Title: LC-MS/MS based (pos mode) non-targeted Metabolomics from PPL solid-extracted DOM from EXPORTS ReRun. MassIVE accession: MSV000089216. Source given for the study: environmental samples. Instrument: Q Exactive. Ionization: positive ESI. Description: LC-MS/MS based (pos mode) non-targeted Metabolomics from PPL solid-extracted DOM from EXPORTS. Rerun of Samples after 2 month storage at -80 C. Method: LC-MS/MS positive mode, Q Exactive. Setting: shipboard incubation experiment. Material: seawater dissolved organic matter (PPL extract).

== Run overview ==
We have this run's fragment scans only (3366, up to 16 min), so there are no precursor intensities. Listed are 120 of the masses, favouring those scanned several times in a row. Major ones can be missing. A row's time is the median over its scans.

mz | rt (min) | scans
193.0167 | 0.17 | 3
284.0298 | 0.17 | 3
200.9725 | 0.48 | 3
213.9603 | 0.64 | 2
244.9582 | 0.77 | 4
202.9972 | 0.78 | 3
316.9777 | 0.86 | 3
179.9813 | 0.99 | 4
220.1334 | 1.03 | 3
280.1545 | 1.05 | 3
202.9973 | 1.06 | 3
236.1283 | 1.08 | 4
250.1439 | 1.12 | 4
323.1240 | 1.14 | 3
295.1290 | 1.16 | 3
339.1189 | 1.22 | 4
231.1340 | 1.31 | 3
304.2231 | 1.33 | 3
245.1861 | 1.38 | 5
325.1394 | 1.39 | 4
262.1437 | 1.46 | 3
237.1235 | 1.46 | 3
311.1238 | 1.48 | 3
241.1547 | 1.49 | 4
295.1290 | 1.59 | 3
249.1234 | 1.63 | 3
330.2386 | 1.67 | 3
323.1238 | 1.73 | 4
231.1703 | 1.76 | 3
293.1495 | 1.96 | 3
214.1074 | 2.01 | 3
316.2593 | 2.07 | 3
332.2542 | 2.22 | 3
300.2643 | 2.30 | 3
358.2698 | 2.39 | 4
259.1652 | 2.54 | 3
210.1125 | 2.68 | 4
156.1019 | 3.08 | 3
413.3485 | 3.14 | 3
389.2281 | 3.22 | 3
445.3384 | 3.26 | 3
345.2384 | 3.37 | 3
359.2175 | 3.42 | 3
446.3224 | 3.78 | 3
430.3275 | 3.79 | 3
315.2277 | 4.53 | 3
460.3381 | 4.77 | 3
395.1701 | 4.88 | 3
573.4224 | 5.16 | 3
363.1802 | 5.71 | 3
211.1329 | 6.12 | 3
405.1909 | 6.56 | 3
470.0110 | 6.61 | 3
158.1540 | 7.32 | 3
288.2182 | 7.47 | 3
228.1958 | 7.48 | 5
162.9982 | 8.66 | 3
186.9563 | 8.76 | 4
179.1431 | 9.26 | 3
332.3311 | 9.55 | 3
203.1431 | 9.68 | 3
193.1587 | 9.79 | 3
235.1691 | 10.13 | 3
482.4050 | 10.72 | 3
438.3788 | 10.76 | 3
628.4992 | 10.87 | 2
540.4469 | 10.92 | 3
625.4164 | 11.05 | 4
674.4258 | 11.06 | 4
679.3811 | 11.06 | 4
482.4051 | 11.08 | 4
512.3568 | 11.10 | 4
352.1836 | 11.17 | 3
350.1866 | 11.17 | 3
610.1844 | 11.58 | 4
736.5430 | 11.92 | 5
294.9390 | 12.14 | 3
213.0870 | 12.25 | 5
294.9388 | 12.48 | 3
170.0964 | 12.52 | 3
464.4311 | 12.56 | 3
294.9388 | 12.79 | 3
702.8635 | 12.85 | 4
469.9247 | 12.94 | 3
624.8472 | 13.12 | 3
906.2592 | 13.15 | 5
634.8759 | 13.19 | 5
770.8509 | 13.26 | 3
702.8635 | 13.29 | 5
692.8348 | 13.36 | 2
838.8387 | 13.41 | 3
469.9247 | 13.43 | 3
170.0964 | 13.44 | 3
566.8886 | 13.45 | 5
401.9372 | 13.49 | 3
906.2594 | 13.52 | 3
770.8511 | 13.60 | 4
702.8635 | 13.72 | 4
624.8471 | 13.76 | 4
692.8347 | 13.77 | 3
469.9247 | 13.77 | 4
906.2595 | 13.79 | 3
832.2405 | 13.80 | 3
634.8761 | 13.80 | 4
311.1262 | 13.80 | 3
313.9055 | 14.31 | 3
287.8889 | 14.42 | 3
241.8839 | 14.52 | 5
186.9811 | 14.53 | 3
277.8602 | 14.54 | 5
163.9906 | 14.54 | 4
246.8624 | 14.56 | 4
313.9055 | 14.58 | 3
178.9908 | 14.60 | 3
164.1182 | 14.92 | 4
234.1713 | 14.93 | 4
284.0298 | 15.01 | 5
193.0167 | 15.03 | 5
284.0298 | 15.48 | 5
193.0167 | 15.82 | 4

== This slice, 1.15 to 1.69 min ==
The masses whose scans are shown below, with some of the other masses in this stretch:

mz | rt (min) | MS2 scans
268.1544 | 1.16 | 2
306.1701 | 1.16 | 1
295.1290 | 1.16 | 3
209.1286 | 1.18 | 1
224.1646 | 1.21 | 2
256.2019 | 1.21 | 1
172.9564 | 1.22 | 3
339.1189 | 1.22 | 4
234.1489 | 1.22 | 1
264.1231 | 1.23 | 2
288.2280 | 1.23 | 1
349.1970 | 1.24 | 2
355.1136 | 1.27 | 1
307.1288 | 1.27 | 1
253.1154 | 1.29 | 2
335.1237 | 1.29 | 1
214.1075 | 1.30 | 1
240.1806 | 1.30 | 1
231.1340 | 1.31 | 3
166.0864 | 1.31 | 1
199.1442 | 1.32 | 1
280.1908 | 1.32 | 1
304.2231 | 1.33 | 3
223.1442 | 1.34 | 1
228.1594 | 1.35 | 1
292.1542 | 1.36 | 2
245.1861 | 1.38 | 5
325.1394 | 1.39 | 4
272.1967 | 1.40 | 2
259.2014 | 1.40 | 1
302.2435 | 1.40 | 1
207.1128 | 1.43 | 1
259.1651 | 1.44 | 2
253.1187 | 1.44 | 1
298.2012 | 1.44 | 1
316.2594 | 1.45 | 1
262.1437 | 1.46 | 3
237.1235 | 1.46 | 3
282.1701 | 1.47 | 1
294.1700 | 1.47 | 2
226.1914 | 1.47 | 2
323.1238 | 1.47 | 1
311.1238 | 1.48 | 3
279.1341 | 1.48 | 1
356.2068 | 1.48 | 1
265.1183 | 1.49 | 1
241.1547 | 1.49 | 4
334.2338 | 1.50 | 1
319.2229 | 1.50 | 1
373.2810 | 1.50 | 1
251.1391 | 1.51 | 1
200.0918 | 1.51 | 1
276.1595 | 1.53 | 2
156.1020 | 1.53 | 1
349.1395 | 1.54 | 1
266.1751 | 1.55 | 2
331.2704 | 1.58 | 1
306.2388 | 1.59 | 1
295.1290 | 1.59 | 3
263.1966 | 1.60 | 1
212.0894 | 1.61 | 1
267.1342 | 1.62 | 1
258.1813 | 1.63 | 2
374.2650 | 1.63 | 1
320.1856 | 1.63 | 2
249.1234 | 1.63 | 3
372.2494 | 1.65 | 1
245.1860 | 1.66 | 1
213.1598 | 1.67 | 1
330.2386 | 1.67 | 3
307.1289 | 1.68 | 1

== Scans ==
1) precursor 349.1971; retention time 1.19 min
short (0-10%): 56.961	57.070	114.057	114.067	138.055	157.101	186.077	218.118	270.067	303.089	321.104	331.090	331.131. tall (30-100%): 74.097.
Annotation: Ranked ion formulas (unconfirmed): C15H29N2O7+, score 0.60. If C15H29N2O7+: fragments: 138.055 C7H8NO2+, 74.097 C4H12N+, 57.070 C4H9+.

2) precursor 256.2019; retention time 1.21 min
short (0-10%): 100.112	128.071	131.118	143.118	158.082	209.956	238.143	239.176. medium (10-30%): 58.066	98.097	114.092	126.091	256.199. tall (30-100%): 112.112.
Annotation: Tentative composition C13H26N3O2+. Confidence 0.84.
Annotated peaks:
- 58.066: C3H8N+
- 98.097: C6H12N+
- 100.112: C6H14N+
- 112.112: C7H14N+
- 114.092: C6H12NO+
- 126.091: C7H12NO+
- 128.071: C6H10NO2+
- 131.118: C6H15N2O+
- 143.118: C7H15N2O+
- 239.176: C13H23N2O2+
- 256.199: C13H26N3O2+ (precursor)

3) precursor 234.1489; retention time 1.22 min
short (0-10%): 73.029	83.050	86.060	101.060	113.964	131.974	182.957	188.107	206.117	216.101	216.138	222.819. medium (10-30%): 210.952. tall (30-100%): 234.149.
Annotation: Tentative composition C14H20NO2+. A better scan would help confirm this.

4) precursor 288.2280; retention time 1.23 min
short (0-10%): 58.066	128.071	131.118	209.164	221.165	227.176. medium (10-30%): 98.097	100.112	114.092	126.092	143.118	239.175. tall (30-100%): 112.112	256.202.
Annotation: Tentative composition C14H30N3O3+. Confidence 0.58.
Annotated peaks:
- 58.066: C3H8N+
- 98.097: C6H12N+
- 100.112: C6H14N+
- 112.112: C7H14N+
- 114.092: C6H12NO+
- 126.092: C7H12NO+
- 128.071: C6H10NO2+
- 131.118: C6H15N2O+
- 143.118: C7H15N2O+
- 227.176: C12H23N2O2+
- 239.175: C13H23N2O2+
- 256.202: C13H26N3O2+

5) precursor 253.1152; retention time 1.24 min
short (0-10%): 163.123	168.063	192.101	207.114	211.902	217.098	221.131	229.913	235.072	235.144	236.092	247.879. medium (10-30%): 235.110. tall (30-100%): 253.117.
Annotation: Tentative composition C10H18N2NaO4+. Another ion of the same compound would help confirm this.

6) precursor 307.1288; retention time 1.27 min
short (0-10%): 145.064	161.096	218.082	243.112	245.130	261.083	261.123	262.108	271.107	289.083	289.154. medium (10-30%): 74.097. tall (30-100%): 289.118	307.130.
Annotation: Composition C15H19N2O5+; not identified further. Confidence 0.91.
Annotated peaks:
- 74.097: C4H12N+
- 145.064: C10H9O+
- 161.096: C11H13O+
- 218.082: C12H12NO3+
- 245.130: C14H17N2O2+
- 262.108: C14H16NO4+
- 289.118: C15H17N2O4+
- 307.130: C15H19N2O5+ (precursor)

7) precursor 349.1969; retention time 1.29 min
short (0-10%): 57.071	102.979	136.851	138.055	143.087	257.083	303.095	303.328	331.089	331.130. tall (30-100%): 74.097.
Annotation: Ranked ion formulas (unconfirmed): C15H29N2O7+, score 0.11. Fragments with one fitting formula: 74.097 C4H12N+.

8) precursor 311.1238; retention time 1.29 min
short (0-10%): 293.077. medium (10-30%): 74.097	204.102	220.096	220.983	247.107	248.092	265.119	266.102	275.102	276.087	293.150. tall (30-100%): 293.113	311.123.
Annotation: Losses from the precursor: H2O to 293.113, H2O + NH3 to 276.087, CH2O2 to 265.119, CH2O2 + H2O to 247.107.

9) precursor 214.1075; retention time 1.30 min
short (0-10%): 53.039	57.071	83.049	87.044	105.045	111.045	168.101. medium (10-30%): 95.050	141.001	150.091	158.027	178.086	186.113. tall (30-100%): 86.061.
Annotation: Composition C10H16NO4+; not identified further. Confidence 1.00.
Annotated peaks:
- 53.039: C4H5+
- 57.071: C4H9+
- 83.049: C5H7O+
- 86.061: C4H8NO+
- 95.050: C6H7O+
- 111.045: C6H7O2+
- 150.091: C9H12NO+
- 178.086: C10H12NO2+
- 186.113: C9H16NO3+

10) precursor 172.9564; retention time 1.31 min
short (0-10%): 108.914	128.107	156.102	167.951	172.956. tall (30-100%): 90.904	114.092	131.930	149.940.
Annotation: Probably not a sample metabolite as such: iron adduct ion, FeC4H6N2Cl+. Confidence 0.80.

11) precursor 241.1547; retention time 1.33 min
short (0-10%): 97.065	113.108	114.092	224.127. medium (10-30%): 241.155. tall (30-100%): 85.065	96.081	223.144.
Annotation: Composition C12H21N2O3+; not identified further. Confidence 1.00.
Annotated peaks:
- 85.065: C5H9O+
- 96.081: C6H10N+
- 97.065: C6H9O+
- 114.092: C6H12NO+
- 223.144: C12H19N2O2+
- 241.155: C12H21N2O3+ (precursor)

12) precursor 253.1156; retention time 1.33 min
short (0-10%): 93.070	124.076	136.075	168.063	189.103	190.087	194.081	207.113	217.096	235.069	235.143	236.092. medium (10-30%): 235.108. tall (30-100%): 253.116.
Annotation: Composition C10H18N2NaO4+; not identified further. Another ion of the same compound would help confirm this.

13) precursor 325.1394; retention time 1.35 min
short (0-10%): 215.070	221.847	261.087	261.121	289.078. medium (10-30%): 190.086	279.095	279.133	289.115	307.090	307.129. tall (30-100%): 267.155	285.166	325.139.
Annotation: Tentative composition C15H21N2O6+.

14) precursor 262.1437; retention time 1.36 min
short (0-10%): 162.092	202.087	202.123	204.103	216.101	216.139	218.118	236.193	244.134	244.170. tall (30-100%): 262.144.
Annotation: Composition C15H20NO3+; not identified further. Confidence 1.00.
Annotated peaks:
- 162.092: C10H12NO+
- 202.087: C12H12NO2+
- 202.123: C13H16NO+
- 204.103: C12H14NO2+
- 216.139: C14H18NO+
- 218.118: C13H16NO2+
- 244.134: C15H18NO2+
- 262.144: C15H20NO3+ (precursor)

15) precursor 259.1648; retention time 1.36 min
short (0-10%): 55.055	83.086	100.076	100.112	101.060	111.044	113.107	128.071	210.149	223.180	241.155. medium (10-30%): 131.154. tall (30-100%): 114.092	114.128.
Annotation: Likely formula C12H22N2O4 ([M+H]+, ion C12H23N2O4+). Confidence 0.97.
Annotated peaks:
- 55.055: C4H7+
- 83.086: C6H11+
- 100.112: C6H14N+
- 101.060: C5H9O2+
- 111.044: C6H7O2+
- 114.092: C6H12NO+
- 114.128: C7H16N+
- 128.071: C6H10NO2+
- 131.154: C7H19N2+

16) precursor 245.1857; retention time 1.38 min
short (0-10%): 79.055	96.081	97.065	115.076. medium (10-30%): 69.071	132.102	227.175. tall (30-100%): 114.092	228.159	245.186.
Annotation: Composition C12H25N2O3+; not identified further. Confidence 1.00.
Annotated peaks:
- 69.071: C5H9+
- 79.055: C6H7+
- 96.081: C6H10N+
- 114.092: C6H12NO+
- 115.076: C6H11O2+
- 132.102: C6H14NO2+
- 227.175: C12H23N2O2+
- 228.159: C12H22NO3+
- 245.186: C12H25N2O3+ (precursor)

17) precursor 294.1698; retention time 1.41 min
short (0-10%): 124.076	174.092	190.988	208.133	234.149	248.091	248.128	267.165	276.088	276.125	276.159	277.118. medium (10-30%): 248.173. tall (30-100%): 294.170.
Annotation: Tentative composition C16H24NO4+. A better scan would help confirm this.

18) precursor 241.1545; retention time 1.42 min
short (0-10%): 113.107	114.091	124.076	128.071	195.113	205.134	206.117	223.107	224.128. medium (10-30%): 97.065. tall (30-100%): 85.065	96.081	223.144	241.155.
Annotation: Comes out with scan 15, and the two masses fit one molecule, C12H22N2O4, as [M+H]+ there and [M+H-H2O]+ here. So this ion is probably C12H21N2O3+.
Annotated peaks:
- 85.065: C5H9O+
- 96.081: C6H10N+
- 97.065: C6H9O+
- 114.091: C6H12NO+
- 195.113: C10H15N2O2+
- 205.134: C12H17N2O+
- 223.144: C12H19N2O2+
- 241.155: C12H21N2O3+ (precursor)

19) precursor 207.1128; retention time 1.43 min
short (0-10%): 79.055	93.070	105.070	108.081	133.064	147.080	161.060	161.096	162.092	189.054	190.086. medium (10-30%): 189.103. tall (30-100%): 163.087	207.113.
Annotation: Composition C11H15N2O2+; not identified further. Confidence 0.95.
Annotated peaks:
- 79.055: C6H7+
- 93.070: C7H9+
- 105.070: C8H9+
- 108.081: C7H10N+
- 133.064: C9H9O+
- 147.080: C10H11O+
- 161.060: C10H9O2+
- 162.092: C10H12NO+
- 163.087: C9H11N2O+
- 189.103: C11H13N2O+
- 190.086: C11H12NO2+
- 207.113: C11H15N2O2+ (precursor)

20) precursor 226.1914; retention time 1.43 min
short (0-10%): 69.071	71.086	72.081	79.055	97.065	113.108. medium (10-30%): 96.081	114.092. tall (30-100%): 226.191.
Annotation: Likely formula C12H23N3O ([M+H]+, ion C12H24N3O+). Confidence 0.76.
Annotated peaks:
- 69.071: C5H9+
- 71.086: C5H11+
- 72.081: C4H10N+
- 96.081: C6H10N+
- 97.065: C6H9O+
- 113.108: C6H13N2+
- 114.092: C6H12NO+
- 226.191: C12H24N3O+ (precursor)

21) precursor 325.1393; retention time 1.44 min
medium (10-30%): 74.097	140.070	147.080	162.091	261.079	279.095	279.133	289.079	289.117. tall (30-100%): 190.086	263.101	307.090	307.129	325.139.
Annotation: Tentative composition C15H21N2O6+.

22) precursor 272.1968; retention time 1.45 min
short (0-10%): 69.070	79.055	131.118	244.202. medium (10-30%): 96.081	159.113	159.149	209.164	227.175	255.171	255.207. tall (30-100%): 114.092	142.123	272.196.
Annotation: Composition C13H26N3O3+; not identified further. Confidence 0.91.
Annotated peaks:
- 69.070: C5H9+
- 79.055: C6H7+
- 96.081: C6H10N+
- 114.092: C6H12NO+
- 131.118: C6H15N2O+
- 142.123: C8H16NO+
- 159.113: C7H15N2O2+
- 159.149: C8H19N2O+
- 209.164: C12H21N2O+
- 227.175: C12H23N2O2+
- 244.202: C12H26N3O2+
- 255.171: C13H23N2O3+
- 272.196: C13H26N3O3+ (precursor)

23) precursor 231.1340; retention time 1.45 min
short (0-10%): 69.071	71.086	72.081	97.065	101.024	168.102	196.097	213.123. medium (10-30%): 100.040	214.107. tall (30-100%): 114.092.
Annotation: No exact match. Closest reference: a known compound, NCCCCNC(=O)CCC(=O)O ([M+H]+ 189.1234), shifted by +42.0106 (+C2H2O). So [M+H]+ of C10H18N2O4. The formula is firmer than the structure.
Annotated peaks:
- 72.081: C4H10N+
- 97.065: C6H9O+
- 100.040: C4H6NO2+
- 101.024: C4H5O3+
- 114.092: C6H12NO+
- 168.102: C9H14NO2+
- 196.097: C10H14NO3+

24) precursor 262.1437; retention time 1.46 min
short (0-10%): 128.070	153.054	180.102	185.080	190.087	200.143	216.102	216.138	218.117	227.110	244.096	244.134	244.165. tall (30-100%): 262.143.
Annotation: Composition C15H20NO3+; not identified further. Confidence 0.96.
Annotated peaks:
- 128.070: C6H10NO2+
- 180.102: C10H14NO2+
- 190.087: C11H12NO2+
- 200.143: C14H18N+
- 216.102: C13H14NO2+
- 216.138: C14H18NO+
- 218.117: C13H16NO2+
- 244.134: C15H18NO2+
- 262.143: C15H20NO3+ (precursor)

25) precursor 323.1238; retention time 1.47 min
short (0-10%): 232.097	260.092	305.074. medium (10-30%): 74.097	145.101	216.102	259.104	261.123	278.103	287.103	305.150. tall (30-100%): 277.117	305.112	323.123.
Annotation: Composition C15H19N2O6+; not identified further. Confidence 0.99.
Annotated peaks:
- 74.097: C4H12N+
- 145.101: C11H13+
- 216.102: C13H14NO2+
- 232.097: C13H14NO3+
- 260.092: C14H14NO4+
- 261.123: C14H17N2O3+
- 278.103: C14H16NO5+
- 287.103: C15H15N2O4+
- 323.123: C15H19N2O6+ (precursor)

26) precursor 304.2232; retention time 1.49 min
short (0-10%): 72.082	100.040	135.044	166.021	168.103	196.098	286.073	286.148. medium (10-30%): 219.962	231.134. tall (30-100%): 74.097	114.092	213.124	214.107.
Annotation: Ranked ion formulas (unconfirmed): C14H30N3O4+, score 0.25. Fragments with one fitting formula: 114.092 C6H12NO+, 100.040 C4H6NO2+, 74.097 C4H12N+.

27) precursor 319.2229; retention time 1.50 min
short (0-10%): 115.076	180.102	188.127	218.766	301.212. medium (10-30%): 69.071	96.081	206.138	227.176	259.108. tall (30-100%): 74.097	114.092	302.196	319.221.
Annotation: Likely formula C15H30N2O5 ([M+H]+, ion C15H31N2O5+). Confidence 0.99. Likely class: Fatty Acyls.
Annotated peaks:
- 69.071: C5H9+
- 74.097: C4H12N+
- 96.081: C6H10N+
- 114.092: C6H12NO+
- 115.076: C6H11O2+
- 206.138: C9H20NO4+
- 227.176: C12H23N2O2+
- 302.196: C15H28NO5+
- 319.221: C15H31N2O5+ (precursor)
Structure candidates for C15H30N2O5 [M+H]+, most likely first:
- NCCCCCC(=O)NCCCCCC(=O)OCC(O)CO (in silico): 0.21
- other: 0.79

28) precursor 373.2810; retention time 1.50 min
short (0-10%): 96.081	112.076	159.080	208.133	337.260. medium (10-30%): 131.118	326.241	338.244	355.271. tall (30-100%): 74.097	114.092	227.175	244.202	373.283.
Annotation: Likely formula C18H36N4O4 ([M+H]+, ion C18H37N4O4+). Confidence 0.87.
Annotated peaks:
- 74.097: C4H12N+
- 96.081: C6H10N+
- 112.076: C6H10NO+
- 114.092: C6H12NO+
- 131.118: C6H15N2O+
- 159.080: C11H11O+
- 227.175: C12H23N2O2+
- 244.202: C12H26N3O2+
- 337.260: C18H33N4O2+
- 338.244: C18H32N3O3+
- 355.271: C18H35N4O3+
- 373.283: C18H37N4O4+ (precursor)

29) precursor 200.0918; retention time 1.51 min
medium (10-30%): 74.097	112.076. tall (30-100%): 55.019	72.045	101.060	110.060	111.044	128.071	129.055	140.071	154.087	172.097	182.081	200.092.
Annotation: Composition C9H14NO4+; not identified further. Confidence 1.00.
Annotated peaks:
- 55.019: C3H3O+
- 72.045: C3H6NO+
- 101.060: C5H9O2+
- 110.060: C6H8NO+
- 111.044: C6H7O2+
- 112.076: C6H10NO+
- 128.071: C6H10NO2+
- 129.055: C6H9O3+
- 140.071: C7H10NO2+
- 154.087: C8H12NO2+
- 172.097: C8H14NO3+
- 182.081: C9H12NO3+
- 200.092: C9H14NO4+ (precursor)

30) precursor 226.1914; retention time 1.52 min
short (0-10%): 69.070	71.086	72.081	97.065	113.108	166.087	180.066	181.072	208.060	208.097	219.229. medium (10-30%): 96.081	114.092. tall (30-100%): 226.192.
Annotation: Likely formula C12H23N3O ([M+H]+, ion C12H24N3O+). A better scan would help confirm this. Confidence 0.71.
Annotated peaks:
- 69.070: C5H9+
- 71.086: C5H11+
- 72.081: C4H10N+
- 96.081: C6H10N+
- 97.065: C6H9O+
- 113.108: C6H13N2+
- 114.092: C6H12NO+
- 226.192: C12H24N3O+ (precursor)

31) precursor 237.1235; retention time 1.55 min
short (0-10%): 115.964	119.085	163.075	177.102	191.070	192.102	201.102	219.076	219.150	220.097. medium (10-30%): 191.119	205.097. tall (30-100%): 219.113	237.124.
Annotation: Composition C12H17N2O3+; not identified further. Confidence 0.97.
Annotated peaks:
- 119.085: C9H11+
- 177.102: C10H13N2O+
- 191.070: C11H11O3+
- 191.119: C11H15N2O+
- 192.102: C11H14NO2+
- 201.102: C12H13N2O+
- 205.097: C11H13N2O2+
- 219.113: C12H15N2O2+
- 220.097: C12H14NO3+
- 237.124: C12H17N2O3+ (precursor)

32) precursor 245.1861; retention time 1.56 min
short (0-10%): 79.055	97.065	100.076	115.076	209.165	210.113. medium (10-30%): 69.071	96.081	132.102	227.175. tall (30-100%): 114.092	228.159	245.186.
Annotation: Tentatively N-(6-aminohexanoyl)-6-aminohexanoic acid, NCCCCCC(=O)NCCCCCC(=O)O (C12H24N2O3, [M+H]+). Confidence 0.58.
Annotated peaks:
- 69.071: C5H9+
- 79.055: C6H7+
- 96.081: C6H10N+
- 114.092: C6H12NO+
- 115.076: C6H11O2+
- 132.102: C6H14NO2+
- 227.175: C12H23N2O2+
- 228.159: C12H22NO3+
- 245.186: C12H25N2O3+ (precursor)
Structure candidates for C12H24N2O3 [M+H]+, most likely first:
- N-(6-aminohexanoyl)-6-aminohexanoic acid, NCCCCCC(=O)NCCCCCC(=O)O: 0.58
- other: 0.42

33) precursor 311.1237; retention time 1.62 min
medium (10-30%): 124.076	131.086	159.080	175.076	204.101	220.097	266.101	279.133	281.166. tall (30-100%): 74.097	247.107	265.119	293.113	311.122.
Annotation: Losses from the precursor: H2O to 293.113, CH2O2 to 265.119, CH2O2 + H2O to 247.107. Fragments with one fitting formula: 159.080 C11H11O+, 131.086 C10H11+, 124.076 C7H10NO+, 74.097 C4H12N+.

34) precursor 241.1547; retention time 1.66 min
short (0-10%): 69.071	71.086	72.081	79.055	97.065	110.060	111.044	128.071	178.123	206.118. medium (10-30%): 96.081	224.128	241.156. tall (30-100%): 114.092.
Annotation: This mass peaks at the same time as that of scan 15, and together they fit one molecule, C12H22N2O4, as [M+H]+ there and [M+H-H2O]+ here. So this ion is probably C12H21N2O3+.
Annotated peaks:
- 69.071: C5H9+
- 71.086: C5H11+
- 72.081: C4H10N+
- 79.055: C6H7+
- 96.081: C6H10N+
- 97.065: C6H9O+
- 110.060: C6H8NO+
- 111.044: C6H7O2+
- 114.092: C6H12NO+
- 128.071: C6H10NO2+
- 178.123: C11H16NO+
- 206.118: C12H16NO2+
- 224.128: C12H18NO3+
- 241.156: C12H21N2O3+ (precursor)

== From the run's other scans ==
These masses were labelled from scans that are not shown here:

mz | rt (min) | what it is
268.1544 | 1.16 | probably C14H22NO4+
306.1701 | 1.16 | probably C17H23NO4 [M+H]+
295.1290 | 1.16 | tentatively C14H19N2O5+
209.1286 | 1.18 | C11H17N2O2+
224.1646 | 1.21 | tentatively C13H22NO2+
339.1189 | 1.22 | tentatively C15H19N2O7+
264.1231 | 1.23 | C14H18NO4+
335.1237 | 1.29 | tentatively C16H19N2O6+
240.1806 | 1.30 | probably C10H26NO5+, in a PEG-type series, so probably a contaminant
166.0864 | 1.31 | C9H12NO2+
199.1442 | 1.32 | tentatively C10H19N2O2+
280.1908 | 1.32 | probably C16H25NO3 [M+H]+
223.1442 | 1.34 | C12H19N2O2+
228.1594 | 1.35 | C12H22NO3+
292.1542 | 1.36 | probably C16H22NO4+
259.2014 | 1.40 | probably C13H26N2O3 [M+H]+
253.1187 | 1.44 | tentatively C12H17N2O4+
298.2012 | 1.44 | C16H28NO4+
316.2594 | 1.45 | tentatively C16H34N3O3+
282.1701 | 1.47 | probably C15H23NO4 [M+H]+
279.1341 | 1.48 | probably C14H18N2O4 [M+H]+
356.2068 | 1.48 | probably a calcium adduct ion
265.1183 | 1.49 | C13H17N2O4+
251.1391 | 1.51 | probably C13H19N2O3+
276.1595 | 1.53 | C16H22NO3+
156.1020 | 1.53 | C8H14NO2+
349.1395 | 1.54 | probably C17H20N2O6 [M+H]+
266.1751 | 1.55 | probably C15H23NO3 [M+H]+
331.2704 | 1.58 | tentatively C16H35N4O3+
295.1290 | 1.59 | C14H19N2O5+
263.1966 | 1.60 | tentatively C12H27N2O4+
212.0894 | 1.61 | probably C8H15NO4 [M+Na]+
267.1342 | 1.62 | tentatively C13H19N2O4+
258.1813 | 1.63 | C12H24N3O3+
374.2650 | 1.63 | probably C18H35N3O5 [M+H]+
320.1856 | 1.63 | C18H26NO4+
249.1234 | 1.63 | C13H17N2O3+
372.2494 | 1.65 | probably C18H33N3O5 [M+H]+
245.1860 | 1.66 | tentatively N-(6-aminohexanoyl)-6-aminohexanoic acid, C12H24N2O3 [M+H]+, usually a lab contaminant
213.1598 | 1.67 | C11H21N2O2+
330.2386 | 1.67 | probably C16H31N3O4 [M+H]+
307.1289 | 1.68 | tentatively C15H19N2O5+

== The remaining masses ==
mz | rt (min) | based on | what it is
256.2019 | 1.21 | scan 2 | tentatively C13H26N3O2+
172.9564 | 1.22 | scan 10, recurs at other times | probably an iron adduct ion (perhaps background, or a peak's tail)
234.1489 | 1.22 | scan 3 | tentatively C14H20NO2+
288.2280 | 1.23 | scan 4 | tentatively C14H30N3O3+
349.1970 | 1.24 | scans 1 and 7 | not assigned
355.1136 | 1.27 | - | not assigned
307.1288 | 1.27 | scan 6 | C15H19N2O5+
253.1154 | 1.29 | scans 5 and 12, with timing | probably [M+Na]+ of the molecule that gives 231.1340 (C10H18N2O4)
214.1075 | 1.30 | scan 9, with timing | probably [M+H-NH3]+ of the molecule that gives 231.1340 (C10H18N2O4)
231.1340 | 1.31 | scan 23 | probably C10H18N2O4 [M+H]+
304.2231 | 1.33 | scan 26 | not assigned
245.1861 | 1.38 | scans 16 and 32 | tentatively N-(6-aminohexanoyl)-6-aminohexanoic acid, C12H24N2O3 [M+H]+, usually a lab contaminant
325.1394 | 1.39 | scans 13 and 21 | tentatively C15H21N2O6+
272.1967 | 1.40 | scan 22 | C13H26N3O3+
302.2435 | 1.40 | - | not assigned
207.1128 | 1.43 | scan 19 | C11H15N2O2+
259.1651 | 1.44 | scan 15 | probably C12H22N2O4 [M+H]+
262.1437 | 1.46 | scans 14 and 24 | C15H20NO3+
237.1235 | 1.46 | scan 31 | C12H17N2O3+
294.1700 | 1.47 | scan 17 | tentatively C16H24NO4+
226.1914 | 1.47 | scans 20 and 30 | probably C12H23N3O [M+H]+
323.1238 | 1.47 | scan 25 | C15H19N2O6+
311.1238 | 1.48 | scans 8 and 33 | not assigned
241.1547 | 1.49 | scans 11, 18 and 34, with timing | probably [M+H-H2O]+ of the molecule that gives 259.1651 (C12H22N2O4)
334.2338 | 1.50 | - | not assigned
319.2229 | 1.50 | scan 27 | probably C15H30N2O5 [M+H]+
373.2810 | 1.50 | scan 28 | probably C18H36N4O4 [M+H]+
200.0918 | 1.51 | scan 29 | C9H14NO4+
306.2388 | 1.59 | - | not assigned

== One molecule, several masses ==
- At 1.31 min, 3 masses probably come from one molecule, C10H18N2O4: 231.1340 [M+H]+, 253.1154 [M+Na]+ and 214.1075 [M+H-NH3]+.
- At 1.44 min, 2 masses probably come from one molecule, C12H22N2O4: 259.1651 [M+H]+ and 241.1547 [M+H-H2O]+.